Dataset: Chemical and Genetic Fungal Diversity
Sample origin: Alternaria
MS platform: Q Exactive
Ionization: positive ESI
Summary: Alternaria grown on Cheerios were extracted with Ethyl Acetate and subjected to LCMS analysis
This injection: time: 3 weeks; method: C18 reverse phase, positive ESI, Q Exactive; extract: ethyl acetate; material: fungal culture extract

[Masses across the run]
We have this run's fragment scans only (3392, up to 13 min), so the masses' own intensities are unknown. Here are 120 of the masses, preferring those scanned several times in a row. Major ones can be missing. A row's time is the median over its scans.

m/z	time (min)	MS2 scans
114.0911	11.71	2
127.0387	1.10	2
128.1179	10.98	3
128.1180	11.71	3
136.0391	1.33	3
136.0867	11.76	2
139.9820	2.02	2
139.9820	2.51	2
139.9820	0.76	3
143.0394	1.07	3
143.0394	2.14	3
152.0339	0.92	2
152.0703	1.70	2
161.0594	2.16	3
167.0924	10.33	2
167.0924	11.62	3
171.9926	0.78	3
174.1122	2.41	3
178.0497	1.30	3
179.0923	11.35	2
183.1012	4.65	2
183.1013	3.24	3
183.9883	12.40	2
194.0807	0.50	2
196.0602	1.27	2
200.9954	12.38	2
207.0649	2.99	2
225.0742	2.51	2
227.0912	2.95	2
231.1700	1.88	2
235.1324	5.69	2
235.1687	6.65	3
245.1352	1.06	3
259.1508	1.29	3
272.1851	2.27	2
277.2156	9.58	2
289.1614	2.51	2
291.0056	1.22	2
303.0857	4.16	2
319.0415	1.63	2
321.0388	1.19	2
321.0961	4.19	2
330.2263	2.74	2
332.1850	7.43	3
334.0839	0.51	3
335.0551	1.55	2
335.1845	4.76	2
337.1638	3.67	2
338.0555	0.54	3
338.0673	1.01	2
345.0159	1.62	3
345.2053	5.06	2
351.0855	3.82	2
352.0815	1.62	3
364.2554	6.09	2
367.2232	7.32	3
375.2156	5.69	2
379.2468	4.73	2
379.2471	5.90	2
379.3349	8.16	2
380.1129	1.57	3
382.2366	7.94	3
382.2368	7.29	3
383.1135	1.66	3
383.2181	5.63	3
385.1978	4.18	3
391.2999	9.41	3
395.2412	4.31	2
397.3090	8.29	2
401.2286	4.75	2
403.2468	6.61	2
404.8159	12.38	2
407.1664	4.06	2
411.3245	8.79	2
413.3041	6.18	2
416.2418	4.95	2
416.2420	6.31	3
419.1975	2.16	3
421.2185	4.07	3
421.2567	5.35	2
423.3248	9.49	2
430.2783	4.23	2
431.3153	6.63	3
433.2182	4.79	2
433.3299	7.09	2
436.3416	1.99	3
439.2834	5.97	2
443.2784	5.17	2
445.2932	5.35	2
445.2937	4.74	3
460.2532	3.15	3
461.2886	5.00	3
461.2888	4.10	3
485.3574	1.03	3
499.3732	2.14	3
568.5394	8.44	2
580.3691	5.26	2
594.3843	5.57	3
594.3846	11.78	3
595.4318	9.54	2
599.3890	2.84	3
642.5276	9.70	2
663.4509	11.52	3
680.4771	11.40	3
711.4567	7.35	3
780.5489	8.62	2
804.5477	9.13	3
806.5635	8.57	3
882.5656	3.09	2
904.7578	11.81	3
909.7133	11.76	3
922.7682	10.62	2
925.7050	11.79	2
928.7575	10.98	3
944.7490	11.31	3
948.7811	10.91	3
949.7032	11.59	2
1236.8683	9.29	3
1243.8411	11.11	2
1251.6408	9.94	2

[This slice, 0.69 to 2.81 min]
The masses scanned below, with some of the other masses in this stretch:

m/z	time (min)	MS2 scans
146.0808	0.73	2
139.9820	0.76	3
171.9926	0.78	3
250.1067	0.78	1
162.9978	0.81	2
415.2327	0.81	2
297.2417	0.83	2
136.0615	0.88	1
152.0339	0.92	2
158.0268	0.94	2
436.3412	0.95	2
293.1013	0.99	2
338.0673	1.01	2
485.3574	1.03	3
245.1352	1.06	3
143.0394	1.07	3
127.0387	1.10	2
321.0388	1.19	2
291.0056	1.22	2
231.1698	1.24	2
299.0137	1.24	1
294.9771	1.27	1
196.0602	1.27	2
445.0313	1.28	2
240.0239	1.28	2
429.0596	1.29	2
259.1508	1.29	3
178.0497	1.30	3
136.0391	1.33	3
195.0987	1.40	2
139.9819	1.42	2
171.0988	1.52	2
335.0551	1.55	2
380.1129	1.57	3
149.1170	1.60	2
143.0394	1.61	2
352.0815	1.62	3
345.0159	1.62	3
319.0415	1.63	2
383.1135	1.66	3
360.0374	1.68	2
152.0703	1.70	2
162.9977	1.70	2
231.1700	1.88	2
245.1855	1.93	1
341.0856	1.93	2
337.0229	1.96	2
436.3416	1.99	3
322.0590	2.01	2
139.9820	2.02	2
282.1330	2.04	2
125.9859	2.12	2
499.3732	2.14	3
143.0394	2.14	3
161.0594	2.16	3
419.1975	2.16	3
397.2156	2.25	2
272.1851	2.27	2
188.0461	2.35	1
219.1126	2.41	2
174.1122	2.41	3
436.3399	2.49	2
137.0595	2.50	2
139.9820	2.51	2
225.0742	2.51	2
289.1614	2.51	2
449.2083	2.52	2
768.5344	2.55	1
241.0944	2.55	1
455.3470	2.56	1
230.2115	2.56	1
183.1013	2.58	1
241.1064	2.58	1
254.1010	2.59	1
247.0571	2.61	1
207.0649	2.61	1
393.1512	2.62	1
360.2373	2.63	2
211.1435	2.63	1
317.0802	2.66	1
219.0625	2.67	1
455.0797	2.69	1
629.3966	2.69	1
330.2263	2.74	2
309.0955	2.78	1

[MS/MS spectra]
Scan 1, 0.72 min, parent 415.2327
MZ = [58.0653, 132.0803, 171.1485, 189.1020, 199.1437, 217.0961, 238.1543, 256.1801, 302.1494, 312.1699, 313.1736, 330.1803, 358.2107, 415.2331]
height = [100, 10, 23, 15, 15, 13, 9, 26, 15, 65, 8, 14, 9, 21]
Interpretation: Neutral formula C22H30N4O4 ([M+H]+); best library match Tentoxin, SMILES CC(C)CC1NC(=O)C(C)N(C)C(=O)CNC(=O)C(=Cc2ccccc2)N(C)C1=O. Stereochemistry is not determined.
Annotated peaks: 58.0653 C3H8N+; 132.0803 C9H10N+; 171.1485 C9H19N2O+; 189.1020 C11H13N2O+; 199.1437 C10H19N2O2+; 217.0961 C12H13N2O2+ loss of C10H18N2O2; 238.1543 C12H20N3O2+ loss of C10H11NO2; 256.1801 C16H22N3+ loss of C6H9NO4; 302.1494 C16H20N3O3+ loss of C6H11NO; 312.1699 C18H22N3O2+ loss of C4H9NO2; 330.1803 C18H24N3O3+ loss of C4H7NO; 358.2107 C20H28N3O3+ loss of C2H3NO; 415.2331 C22H31N4O4+ (precursor)

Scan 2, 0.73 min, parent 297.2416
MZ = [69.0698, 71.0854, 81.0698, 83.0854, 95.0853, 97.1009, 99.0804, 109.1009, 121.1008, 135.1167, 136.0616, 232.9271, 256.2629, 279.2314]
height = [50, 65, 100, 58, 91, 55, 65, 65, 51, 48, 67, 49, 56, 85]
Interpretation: The ion is C18H33O3+.
Annotated peaks: 69.0698 C5H9+; 71.0854 C5H11+; 81.0698 C6H9+; 83.0854 C6H11+; 95.0853 C7H11+; 97.1009 C7H13+; 99.0804 C6H11O+ loss of C12H22O2; 109.1009 C8H13+ loss of C10H20O3; 135.1167 C10H15+ loss of C8H18O3; 279.2314 C18H31O2+ loss of H2O

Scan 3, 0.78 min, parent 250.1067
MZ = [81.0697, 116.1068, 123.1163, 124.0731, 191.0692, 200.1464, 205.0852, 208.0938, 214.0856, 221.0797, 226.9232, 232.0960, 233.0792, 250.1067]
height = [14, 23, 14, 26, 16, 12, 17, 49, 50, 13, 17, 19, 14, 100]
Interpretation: The ion is C13H16NO4+.
Annotated peaks: 81.0697 C6H9+ loss of C7H7NO4; 191.0692 C11H11O3+ loss of C2H5NO; 205.0852 C12H13O3+ loss of CH3NO; 214.0856 C13H12NO2+ loss of 2 H2O; 221.0797 C12H13O4+ loss of CH3N; 232.0960 C13H14NO3+ loss of H2O; 250.1067 C13H16NO4+ (precursor)

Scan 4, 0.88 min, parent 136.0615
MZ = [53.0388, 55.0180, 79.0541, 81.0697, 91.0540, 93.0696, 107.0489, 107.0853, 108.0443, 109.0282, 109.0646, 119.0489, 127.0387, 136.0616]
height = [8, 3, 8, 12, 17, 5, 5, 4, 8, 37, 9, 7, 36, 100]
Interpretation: Tentative composition C5H6N5+.

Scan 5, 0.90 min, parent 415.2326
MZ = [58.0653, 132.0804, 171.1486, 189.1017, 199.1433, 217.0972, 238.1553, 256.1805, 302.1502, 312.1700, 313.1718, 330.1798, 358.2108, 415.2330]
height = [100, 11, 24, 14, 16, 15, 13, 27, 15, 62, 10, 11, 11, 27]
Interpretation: Neutral formula C22H30N4O4 ([M+H]+); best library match Tentoxin, SMILES C1(=O)CNC(=O)C(=Cc2ccccc2)N(C)C(=O)C(CC(C)C)NC(=O)C(C)N1C. A positional isomer or stereoisomer could give the same spectrum.
Annotated peaks: 58.0653 C3H8N+; 132.0804 C9H10N+; 171.1486 C9H19N2O+; 189.1017 C11H13N2O+; 199.1433 C10H19N2O2+; 217.0972 C12H13N2O2+ loss of C10H18N2O2; 238.1553 C12H20N3O2+ loss of C10H11NO2; 256.1805 C16H22N3+ loss of C6H9NO4; 302.1502 C16H20N3O3+ loss of C6H11NO; 312.1700 C18H22N3O2+ loss of C4H9NO2; 330.1798 C18H24N3O3+ loss of C4H7NO; 358.2108 C20H28N3O3+ loss of C2H3NO; 415.2330 C22H31N4O4+ (precursor)

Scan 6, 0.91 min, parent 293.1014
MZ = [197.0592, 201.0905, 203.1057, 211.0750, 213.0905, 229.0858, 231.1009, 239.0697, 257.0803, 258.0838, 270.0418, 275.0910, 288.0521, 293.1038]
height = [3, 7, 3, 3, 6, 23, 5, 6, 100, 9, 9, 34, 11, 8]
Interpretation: Level 3: C15H16O6 | [M+H]+ | Altenuene or isomer | COc1cc(O)c2c(c1)C1=CC(O)C(O)CC1(C)OC2=O.
Annotated peaks: 197.0592 C13H9O2+; 201.0905 C13H13O2+ loss of C2H4O4; 203.1057 C13H15O2+ loss of C2H2O4; 211.0750 C14H11O2+; 213.0905 C14H13O2+ loss of CH4O4; 229.0858 C14H13O3+ loss of CH2O2 + H2O; 231.1009 C14H15O3+ loss of CH2O3; 239.0697 C15H11O3+ loss of 3 H2O; 257.0803 C15H13O4+ loss of 2 H2O; 275.0910 C15H15O5+ loss of H2O; 293.1038 C15H17O6+ (precursor)

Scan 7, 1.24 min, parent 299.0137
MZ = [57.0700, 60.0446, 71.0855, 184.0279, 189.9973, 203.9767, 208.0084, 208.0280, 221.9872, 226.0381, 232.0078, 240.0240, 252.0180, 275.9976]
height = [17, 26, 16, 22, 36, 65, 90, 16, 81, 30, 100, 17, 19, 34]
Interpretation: Small ions: 71.0855 C5H11+, 60.0446 C2H6NO+, 57.0700 C4H9+. Candidate ion formulas, none certain: C13H10Cl2FN2O+, score 0.34. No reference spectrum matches.

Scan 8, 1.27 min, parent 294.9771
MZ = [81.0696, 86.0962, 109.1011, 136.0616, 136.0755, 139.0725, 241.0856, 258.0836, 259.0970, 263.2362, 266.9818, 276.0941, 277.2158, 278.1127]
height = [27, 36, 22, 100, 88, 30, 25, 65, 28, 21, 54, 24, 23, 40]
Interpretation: Losses from the precursor: CO to 266.9818. Small ions: 86.0962 C5H12N+, 81.0696 C6H9+. Formula: undetermined. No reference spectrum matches.

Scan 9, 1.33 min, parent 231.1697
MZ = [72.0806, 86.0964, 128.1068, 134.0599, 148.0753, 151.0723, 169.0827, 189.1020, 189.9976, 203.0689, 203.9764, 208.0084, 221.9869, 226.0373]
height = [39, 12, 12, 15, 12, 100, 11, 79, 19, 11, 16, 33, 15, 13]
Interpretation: The ion is C11H23N2O3+. This scan alone may not settle the call. Some main peaks are unassigned, so the spectrum may be mixed.

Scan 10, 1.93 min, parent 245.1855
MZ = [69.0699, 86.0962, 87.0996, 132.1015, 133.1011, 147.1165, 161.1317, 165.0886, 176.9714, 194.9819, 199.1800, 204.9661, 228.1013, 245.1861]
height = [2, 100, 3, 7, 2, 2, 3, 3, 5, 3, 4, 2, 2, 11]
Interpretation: Likely formula C12H24N2O3 ([M+H]+, ion C12H25N2O3+).
Candidates for C12H24N2O3 [M+H]+, with the chance of each: Isoleucylisoleucine, CCC(C)C(N)C(=O)NC(C(=O)O)C(C)CC, p=0.06; Leucylleucine, CC(C)CC(N)C(=O)NC(CC(C)C)C(=O)O, p=0.05; H-Leu-Ile-OH, CCC(C)C(NC(=O)C(N)CC(C)C)C(=O)O, p=0.05; H-Ile-Leu-OH, CCC(C)C(N)C(=O)NC(CC(C)C)C(=O)O, p=0.04; none of these, p=0.80
Annotated peaks: 86.0962 C5H12N+ loss of C7H13NO3; 132.1015 C6H14NO2+ loss of C6H11NO; 245.1861 C12H25N2O3+ (precursor)

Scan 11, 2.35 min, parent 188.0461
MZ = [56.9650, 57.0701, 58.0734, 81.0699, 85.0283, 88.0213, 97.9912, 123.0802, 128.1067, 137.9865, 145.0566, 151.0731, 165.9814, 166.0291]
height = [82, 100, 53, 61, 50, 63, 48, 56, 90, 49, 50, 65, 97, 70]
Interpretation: Small ions: 123.0802 C8H11O+, 85.0283 C4H5O2+, 81.0699 C6H9+, 57.0701 C4H9+. Formula: undetermined. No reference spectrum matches.

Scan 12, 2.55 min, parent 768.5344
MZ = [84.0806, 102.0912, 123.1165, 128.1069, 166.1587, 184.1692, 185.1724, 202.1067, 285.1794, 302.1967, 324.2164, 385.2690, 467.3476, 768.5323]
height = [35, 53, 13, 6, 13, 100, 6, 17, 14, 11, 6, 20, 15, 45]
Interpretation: Small ions: 166.1587 C11H20N+, 128.1069 C7H14NO+, 123.1165 C9H15+, 102.0912 C5H12NO+, 84.0806 C5H10N+. Formula: undetermined. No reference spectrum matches.

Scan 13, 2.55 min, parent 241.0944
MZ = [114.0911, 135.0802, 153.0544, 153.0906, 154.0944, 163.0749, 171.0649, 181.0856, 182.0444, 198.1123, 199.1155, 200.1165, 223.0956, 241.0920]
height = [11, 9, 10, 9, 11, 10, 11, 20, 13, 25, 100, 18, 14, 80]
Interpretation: Small ions: 171.0649 C8H11O4+, 135.0802 C9H11O+, 114.0911 C6H12NO+. Formula: undetermined. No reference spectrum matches.

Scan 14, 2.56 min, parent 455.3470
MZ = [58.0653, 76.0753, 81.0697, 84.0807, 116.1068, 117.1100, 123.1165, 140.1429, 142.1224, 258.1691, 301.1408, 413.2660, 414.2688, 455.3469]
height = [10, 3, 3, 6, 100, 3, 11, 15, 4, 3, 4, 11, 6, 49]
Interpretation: Likely formula C25H46N2O5 ([M+H]+, ion C25H47N2O5+).
Annotated peaks: 58.0653 C3H8N+; 84.0807 C5H10N+; 116.1068 C6H14NO+; 123.1165 C9H15+; 140.1429 C9H18N+; 455.3469 C25H47N2O5+ (precursor)

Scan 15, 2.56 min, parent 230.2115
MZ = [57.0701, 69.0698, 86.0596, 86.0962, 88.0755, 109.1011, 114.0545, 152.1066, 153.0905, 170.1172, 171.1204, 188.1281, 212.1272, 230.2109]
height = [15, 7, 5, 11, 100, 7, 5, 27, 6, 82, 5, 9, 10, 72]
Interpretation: The ion is C13H28NO2+.
Annotated peaks: 57.0701 C4H9+ loss of C9H19NO2; 69.0698 C5H9+ loss of C8H19NO2; 109.1011 C8H13+; 230.2109 C13H28NO2+ (precursor)

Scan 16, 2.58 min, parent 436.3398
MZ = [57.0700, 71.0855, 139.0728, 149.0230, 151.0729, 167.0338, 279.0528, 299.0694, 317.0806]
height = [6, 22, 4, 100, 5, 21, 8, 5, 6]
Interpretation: Likely formula C26H42O4 ([M+NH4]+, ion C26H46NO4+).
Candidates for C26H42O4 [M+NH4]+, with the chance of each: Dinonyl phthalate, CCCCCCCCCOC(=O)c1ccccc1C(=O)OCCCCCCCCC, p=0.11; Octyl decyl phthalate, CCCCCCCCCCOC(=O)c1ccccc1C(=O)OCCCCCCCC, p=0.05; 1-O-heptyl 2-O-undecyl benzene-1,2-dicarboxylate, CCCCCCCCCCCOC(=O)c1ccccc1C(=O)OCCCCCCC, p=0.04; bis(2-ethylheptyl) benzene-1,2-dicarboxylate, CCCCCC(CC)COC(=O)c1ccccc1C(=O)OCC(CC)CCCCC, p=0.03; none of these, p=0.77
Annotated peaks: 57.0700 C4H9+; 71.0855 C5H11+; 149.0230 C8H5O3+; 167.0338 C8H7O4+

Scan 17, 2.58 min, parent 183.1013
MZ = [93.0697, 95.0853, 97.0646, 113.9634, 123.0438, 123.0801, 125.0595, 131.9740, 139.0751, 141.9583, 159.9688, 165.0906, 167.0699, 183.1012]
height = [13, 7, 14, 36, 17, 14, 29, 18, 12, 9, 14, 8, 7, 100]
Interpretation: Likely formula C10H14O3 ([M+H]+, ion C10H15O3+).
Annotated peaks: 93.0697 C7H9+ loss of C3H6O3; 95.0853 C7H11+ loss of C3H4O3; 97.0646 C6H9O+ loss of C4H6O2; 123.0438 C7H7O2+ loss of C3H8O; 123.0801 C8H11O+ loss of C2H4O2; 125.0595 C7H9O2+ loss of C3H6O; 139.0751 C8H11O2+ loss of C2H4O; 165.0906 C10H13O2+ loss of H2O; 167.0699 C9H11O3+ loss of CH4; 183.1012 C10H15O3+ (precursor)

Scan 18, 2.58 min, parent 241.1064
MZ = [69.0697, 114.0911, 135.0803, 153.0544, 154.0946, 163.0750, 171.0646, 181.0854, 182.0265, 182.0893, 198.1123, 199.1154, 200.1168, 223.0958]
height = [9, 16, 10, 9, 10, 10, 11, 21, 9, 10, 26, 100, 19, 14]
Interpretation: Tentative composition C12H17O5+.

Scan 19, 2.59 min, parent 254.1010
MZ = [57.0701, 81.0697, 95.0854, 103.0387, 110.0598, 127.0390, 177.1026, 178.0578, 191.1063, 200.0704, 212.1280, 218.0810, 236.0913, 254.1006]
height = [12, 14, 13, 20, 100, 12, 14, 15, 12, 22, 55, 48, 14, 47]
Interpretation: Likely formula C12H15NO5 ([M+H]+, ion C12H16NO5+). This scan alone may not settle the call.
Annotated peaks: 57.0701 C4H9+ loss of C8H7NO5; 81.0697 C6H9+ loss of C6H7NO5; 95.0854 C7H11+ loss of C5H5NO5; 103.0387 C4H7O3+ loss of C8H9NO2; 110.0598 C6H8NO+ loss of C6H8O4; 127.0390 C6H7O3+ loss of C6H9NO2; 200.0704 C12H10NO2+ loss of 3 H2O; 218.0810 C12H12NO3+ loss of 2 H2O; 236.0913 C12H14NO4+ loss of H2O; 254.1006 C12H16NO5+ (precursor)

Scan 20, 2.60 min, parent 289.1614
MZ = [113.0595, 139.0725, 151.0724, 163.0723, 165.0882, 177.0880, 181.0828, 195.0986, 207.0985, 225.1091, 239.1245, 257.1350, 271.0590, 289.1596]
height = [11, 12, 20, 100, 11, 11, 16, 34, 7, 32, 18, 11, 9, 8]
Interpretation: Likely formula C10H20N6O4 ([M+H]+, ion C10H21N6O4+).
Candidates for C10H20N6O4 [M+H]+, with the chance of each: COCNc1nc(NCOC)nc(N(CO)COC)n1, p=0.33; COCN(CO)c1nc(N)nc(N(COC)COC)n1, p=0.23; none of these, p=0.44
Annotated peaks: 113.0595 C6H9O2+ loss of C4H12N6O2; 177.0880 C7H9N6+; 195.0986 C7H11N6O+; 207.0985 C8H11N6O+; 225.1091 C8H13N6O2+; 239.1245 C9H15N6O2+; 257.1350 C9H17N6O3+ loss of CH4O; 289.1596 C10H21N6O4+ (precursor)

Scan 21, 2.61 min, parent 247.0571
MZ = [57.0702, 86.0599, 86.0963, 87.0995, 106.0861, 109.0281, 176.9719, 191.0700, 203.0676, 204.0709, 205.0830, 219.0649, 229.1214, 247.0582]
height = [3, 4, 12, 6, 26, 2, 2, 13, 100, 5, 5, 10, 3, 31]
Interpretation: Losses from the precursor: CO2 to 203.0676. Small ions: 86.0963 C5H12N+. Formula: undetermined. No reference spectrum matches.

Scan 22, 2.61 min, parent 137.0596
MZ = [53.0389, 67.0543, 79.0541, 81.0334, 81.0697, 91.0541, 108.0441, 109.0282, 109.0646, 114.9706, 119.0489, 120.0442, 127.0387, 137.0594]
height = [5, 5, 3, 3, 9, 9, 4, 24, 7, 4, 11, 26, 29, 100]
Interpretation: The ion is C8H9O2+.
Annotated peaks: 53.0389 C4H5+ loss of C4H4O2; 67.0543 C5H7+ loss of C3H2O2; 79.0541 C6H7+ loss of C2H2O2; 81.0334 C5H5O+ loss of C3H4O; 81.0697 C6H9+ loss of C2O2; 91.0541 C7H7+ loss of CH2O2; 109.0282 C6H5O2+ loss of C2H4; 109.0646 C7H9O+ loss of CO; 119.0489 C8H7O+ loss of H2O; 137.0594 C8H9O2+ (precursor)

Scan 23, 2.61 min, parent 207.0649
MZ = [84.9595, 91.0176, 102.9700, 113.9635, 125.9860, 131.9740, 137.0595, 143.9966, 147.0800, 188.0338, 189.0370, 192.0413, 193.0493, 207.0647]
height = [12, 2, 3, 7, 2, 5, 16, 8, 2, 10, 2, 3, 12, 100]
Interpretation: The ion is C11H11O4+. This scan alone may not settle the call.

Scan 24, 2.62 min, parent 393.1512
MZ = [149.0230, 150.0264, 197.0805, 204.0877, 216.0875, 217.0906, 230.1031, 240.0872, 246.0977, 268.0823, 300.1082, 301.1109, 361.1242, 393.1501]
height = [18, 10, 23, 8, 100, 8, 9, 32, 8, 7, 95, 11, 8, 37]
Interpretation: Tentatively COC(=O)NC(C(=O)OC)C(O)Cc1c(C)nc2n(C)c3nc[nH]c3c(=O)n12 (C16H20N6O6, [M+H]+). This scan alone may not settle the call.
Candidates for C16H20N6O6 [M+H]+, with the chance of each: COC(=O)NC(C(=O)OC)C(O)Cc1c(C)nc2n(C)c3nc[nH]c3c(=O)n12, p=0.60; none of these, p=0.40
Annotated peaks: 149.0230 C8H5O3+; 197.0805 C10H13O4+ loss of C6H8N6O2; 204.0877 C9H10N5O+ loss of C7H11NO5; 216.0875 C10H10N5O+ loss of C6H11NO5; 230.1031 C11H12N5O+ loss of C5H9NO5; 240.0872 C12H10N5O+ loss of C4H11NO5; 246.0977 C11H12N5O2+ loss of C5H9NO4; 268.0823 C13H10N5O2+; 300.1082 C14H14N5O3+ loss of C2H7NO3; 361.1242 C15H17N6O5+ loss of CH4O; 393.1501 C16H21N6O6+ (precursor)

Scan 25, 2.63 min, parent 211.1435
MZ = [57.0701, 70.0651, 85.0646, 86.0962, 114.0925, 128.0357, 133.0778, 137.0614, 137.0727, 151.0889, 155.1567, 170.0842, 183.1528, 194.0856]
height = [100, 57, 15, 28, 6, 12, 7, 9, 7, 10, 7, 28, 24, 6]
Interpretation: Small ions: 86.0962 C5H12N+, 85.0646 C5H9O+, 70.0651 C4H8N+, 57.0701 C4H9+. Candidate ion formulas, none certain: C11H19N2O2+, score 0.30. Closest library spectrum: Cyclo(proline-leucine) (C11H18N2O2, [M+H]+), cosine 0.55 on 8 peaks; too weak to name it.

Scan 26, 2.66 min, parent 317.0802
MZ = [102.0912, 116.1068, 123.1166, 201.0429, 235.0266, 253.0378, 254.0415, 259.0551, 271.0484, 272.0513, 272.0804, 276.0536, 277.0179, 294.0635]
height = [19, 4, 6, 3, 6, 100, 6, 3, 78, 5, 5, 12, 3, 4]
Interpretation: Small ions: 123.1166 C9H15+, 102.0912 C5H12NO+. Formula: undetermined. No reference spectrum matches.

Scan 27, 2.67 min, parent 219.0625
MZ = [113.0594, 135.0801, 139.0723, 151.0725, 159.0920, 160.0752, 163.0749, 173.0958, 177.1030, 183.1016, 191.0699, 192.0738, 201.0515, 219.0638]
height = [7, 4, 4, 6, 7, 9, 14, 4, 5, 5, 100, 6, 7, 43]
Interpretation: Tentative composition C10H12NaO4+.

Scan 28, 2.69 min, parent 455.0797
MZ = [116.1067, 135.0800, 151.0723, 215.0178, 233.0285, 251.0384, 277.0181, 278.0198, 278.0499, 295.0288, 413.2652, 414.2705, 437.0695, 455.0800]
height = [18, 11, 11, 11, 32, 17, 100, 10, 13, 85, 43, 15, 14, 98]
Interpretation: Losses from the precursor: H2O to 437.0695. Small ions: 135.0800 C9H11O+, 116.1067 C6H14NO+. Formula: undetermined. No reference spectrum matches.

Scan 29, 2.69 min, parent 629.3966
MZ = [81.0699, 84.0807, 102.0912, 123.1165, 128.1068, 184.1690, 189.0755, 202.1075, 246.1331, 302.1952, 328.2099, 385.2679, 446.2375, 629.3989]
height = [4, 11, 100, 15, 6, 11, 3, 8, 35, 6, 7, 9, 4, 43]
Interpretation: Tentative composition C32H57N2O10+.
Candidates for C32H56N2O10 [M+H]+, with the chance of each: CC1(C)CC(OC(=O)CCC(=O)OCCOC(=O)CCC(=O)OC2CC(C)(C)N(CCO)C(C)(C)C2)CC(C)(C)N1CCO (in silico), p=0.14; none of these, p=0.86
Annotated peaks: 81.0699 C6H9+; 84.0807 C5H10N+; 102.0912 C5H12NO+; 123.1165 C9H15+; 128.1068 C7H14NO+; 184.1690 C11H22NO+; 202.1075 C9H16NO4+; 246.1331 C11H20NO5+; 302.1952 C15H28NO5+; 328.2099 C17H30NO5+; 385.2679 C20H37N2O5+; 629.3989 C32H57N2O10+ (precursor)

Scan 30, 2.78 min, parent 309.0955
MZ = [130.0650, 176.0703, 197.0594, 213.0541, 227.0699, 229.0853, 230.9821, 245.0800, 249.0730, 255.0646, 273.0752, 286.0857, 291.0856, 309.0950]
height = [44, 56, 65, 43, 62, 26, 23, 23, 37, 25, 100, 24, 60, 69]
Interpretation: Tentative composition C15H17O7+. This scan alone may not settle the call.
Annotated peaks: 197.0594 C13H9O2+; 213.0541 C13H9O3+; 227.0699 C14H11O3+; 229.0853 C14H13O3+ loss of CH4O4; 245.0800 C14H13O4+ loss of CH2O2 + H2O; 255.0646 C15H11O4+ loss of 3 H2O; 273.0752 C15H13O5+ loss of 2 H2O; 291.0856 C15H15O6+ loss of H2O; 309.0950 C15H17O7+ (precursor)

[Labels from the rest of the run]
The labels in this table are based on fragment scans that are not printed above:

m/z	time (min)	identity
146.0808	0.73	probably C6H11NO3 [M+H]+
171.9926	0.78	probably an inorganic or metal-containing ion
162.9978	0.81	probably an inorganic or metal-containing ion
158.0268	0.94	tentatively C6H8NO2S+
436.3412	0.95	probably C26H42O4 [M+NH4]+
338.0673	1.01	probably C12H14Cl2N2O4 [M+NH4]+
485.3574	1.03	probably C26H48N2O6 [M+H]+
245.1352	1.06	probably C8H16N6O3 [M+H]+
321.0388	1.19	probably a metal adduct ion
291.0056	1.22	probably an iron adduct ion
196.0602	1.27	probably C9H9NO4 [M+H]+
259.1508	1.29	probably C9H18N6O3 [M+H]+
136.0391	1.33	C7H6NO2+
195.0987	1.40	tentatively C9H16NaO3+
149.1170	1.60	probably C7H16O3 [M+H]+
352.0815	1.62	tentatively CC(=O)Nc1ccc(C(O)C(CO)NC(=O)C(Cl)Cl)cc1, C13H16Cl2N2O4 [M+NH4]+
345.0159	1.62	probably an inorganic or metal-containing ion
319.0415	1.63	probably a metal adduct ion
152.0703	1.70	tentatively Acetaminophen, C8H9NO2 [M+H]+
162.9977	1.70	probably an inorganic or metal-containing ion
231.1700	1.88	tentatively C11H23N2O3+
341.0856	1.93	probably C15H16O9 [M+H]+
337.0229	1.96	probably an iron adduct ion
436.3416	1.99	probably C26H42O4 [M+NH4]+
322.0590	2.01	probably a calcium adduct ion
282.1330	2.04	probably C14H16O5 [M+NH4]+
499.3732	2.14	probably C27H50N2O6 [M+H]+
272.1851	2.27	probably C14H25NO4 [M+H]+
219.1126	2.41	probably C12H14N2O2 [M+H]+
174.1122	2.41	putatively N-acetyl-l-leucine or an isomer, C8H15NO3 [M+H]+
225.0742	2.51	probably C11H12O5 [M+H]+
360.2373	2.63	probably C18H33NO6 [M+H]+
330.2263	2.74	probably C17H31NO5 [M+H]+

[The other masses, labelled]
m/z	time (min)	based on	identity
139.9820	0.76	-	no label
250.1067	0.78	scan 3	C13H16NO4+
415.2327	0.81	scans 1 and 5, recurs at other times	putatively Tentoxin or an isomer, C22H30N4O4 [M+H]+ (perhaps background, or a peak's tail)
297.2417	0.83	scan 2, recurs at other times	C18H33O3+ (perhaps background, or a peak's tail)
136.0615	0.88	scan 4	tentatively C5H6N5+
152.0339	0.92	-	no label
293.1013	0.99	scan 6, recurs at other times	tentatively Altenuene or an isomer, C15H16O6 [M+H]+ (perhaps background, or a peak's tail)
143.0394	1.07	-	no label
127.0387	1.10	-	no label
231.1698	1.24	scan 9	probably C11H23N2O3+ (the spectrum may be mixed)
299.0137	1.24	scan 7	no label
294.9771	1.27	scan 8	no label
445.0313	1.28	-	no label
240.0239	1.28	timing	probably [M+2Na-H]+ of the molecule that gives 196.0602 (C9H9NO4)
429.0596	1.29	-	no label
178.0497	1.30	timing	probably [M+H-H2O]+ of the molecule that gives 196.0602 (C9H9NO4)
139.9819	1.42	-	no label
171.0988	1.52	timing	probably [M+Na]+ of the molecule that gives 149.1170 (C7H16O3)
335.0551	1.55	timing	probably [M+H]+ of the molecule that gives 352.0815 (tentatively CC(=O)Nc1ccc(C(O)C(CO)NC(=O)C(Cl)Cl)cc1)
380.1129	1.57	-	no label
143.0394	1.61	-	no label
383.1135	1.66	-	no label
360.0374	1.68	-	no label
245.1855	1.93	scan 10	probably C12H24N2O3 [M+H]+
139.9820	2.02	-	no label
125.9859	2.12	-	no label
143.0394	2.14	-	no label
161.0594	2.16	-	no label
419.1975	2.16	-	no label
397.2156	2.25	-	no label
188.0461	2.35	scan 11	no label
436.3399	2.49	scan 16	probably C26H42O4 [M+NH4]+
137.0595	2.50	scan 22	C8H9O2+
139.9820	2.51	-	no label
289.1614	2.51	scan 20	probably C10H20N6O4 [M+H]+
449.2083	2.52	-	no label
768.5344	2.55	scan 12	no label
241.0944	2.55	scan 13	no label
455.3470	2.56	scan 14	probably C25H46N2O5 [M+H]+
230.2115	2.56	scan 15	C13H28NO2+
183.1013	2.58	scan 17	probably C10H14O3 [M+H]+
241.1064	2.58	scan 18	tentatively C12H17O5+
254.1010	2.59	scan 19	probably C12H15NO5 [M+H]+
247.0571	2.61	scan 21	no label
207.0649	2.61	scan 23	probably C11H11O4+
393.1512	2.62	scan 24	tentatively COC(=O)NC(C(=O)OC)C(O)Cc1c(C)nc2n(C)c3nc[nH]c3c(=O)n12, C16H20N6O6 [M+H]+
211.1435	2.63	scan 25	no label
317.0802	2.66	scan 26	no label
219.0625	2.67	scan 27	tentatively C10H12NaO4+
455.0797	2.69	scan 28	no label
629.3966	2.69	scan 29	tentatively C32H57N2O10+
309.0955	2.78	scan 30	tentatively C15H17O7+

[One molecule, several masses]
- At 1.27 min, 3 masses probably come from one molecule, C9H9NO4: 196.0602 [M+H]+, 178.0497 [M+H-H2O]+ and 240.0239 [M+2Na-H]+.
- At 1.60 min, 2 masses probably come from one molecule, C7H16O3: 149.1170 [M+H]+ and 171.0988 [M+Na]+.
- At 1.62 min, 2 masses probably come from one molecule, tentatively CC(=O)Nc1ccc(C(O)C(CO)NC(=O)C(Cl)Cl)cc1 (C13H16Cl2N2O4): 352.0815 [M+NH4]+ and 335.0551 [M+H]+.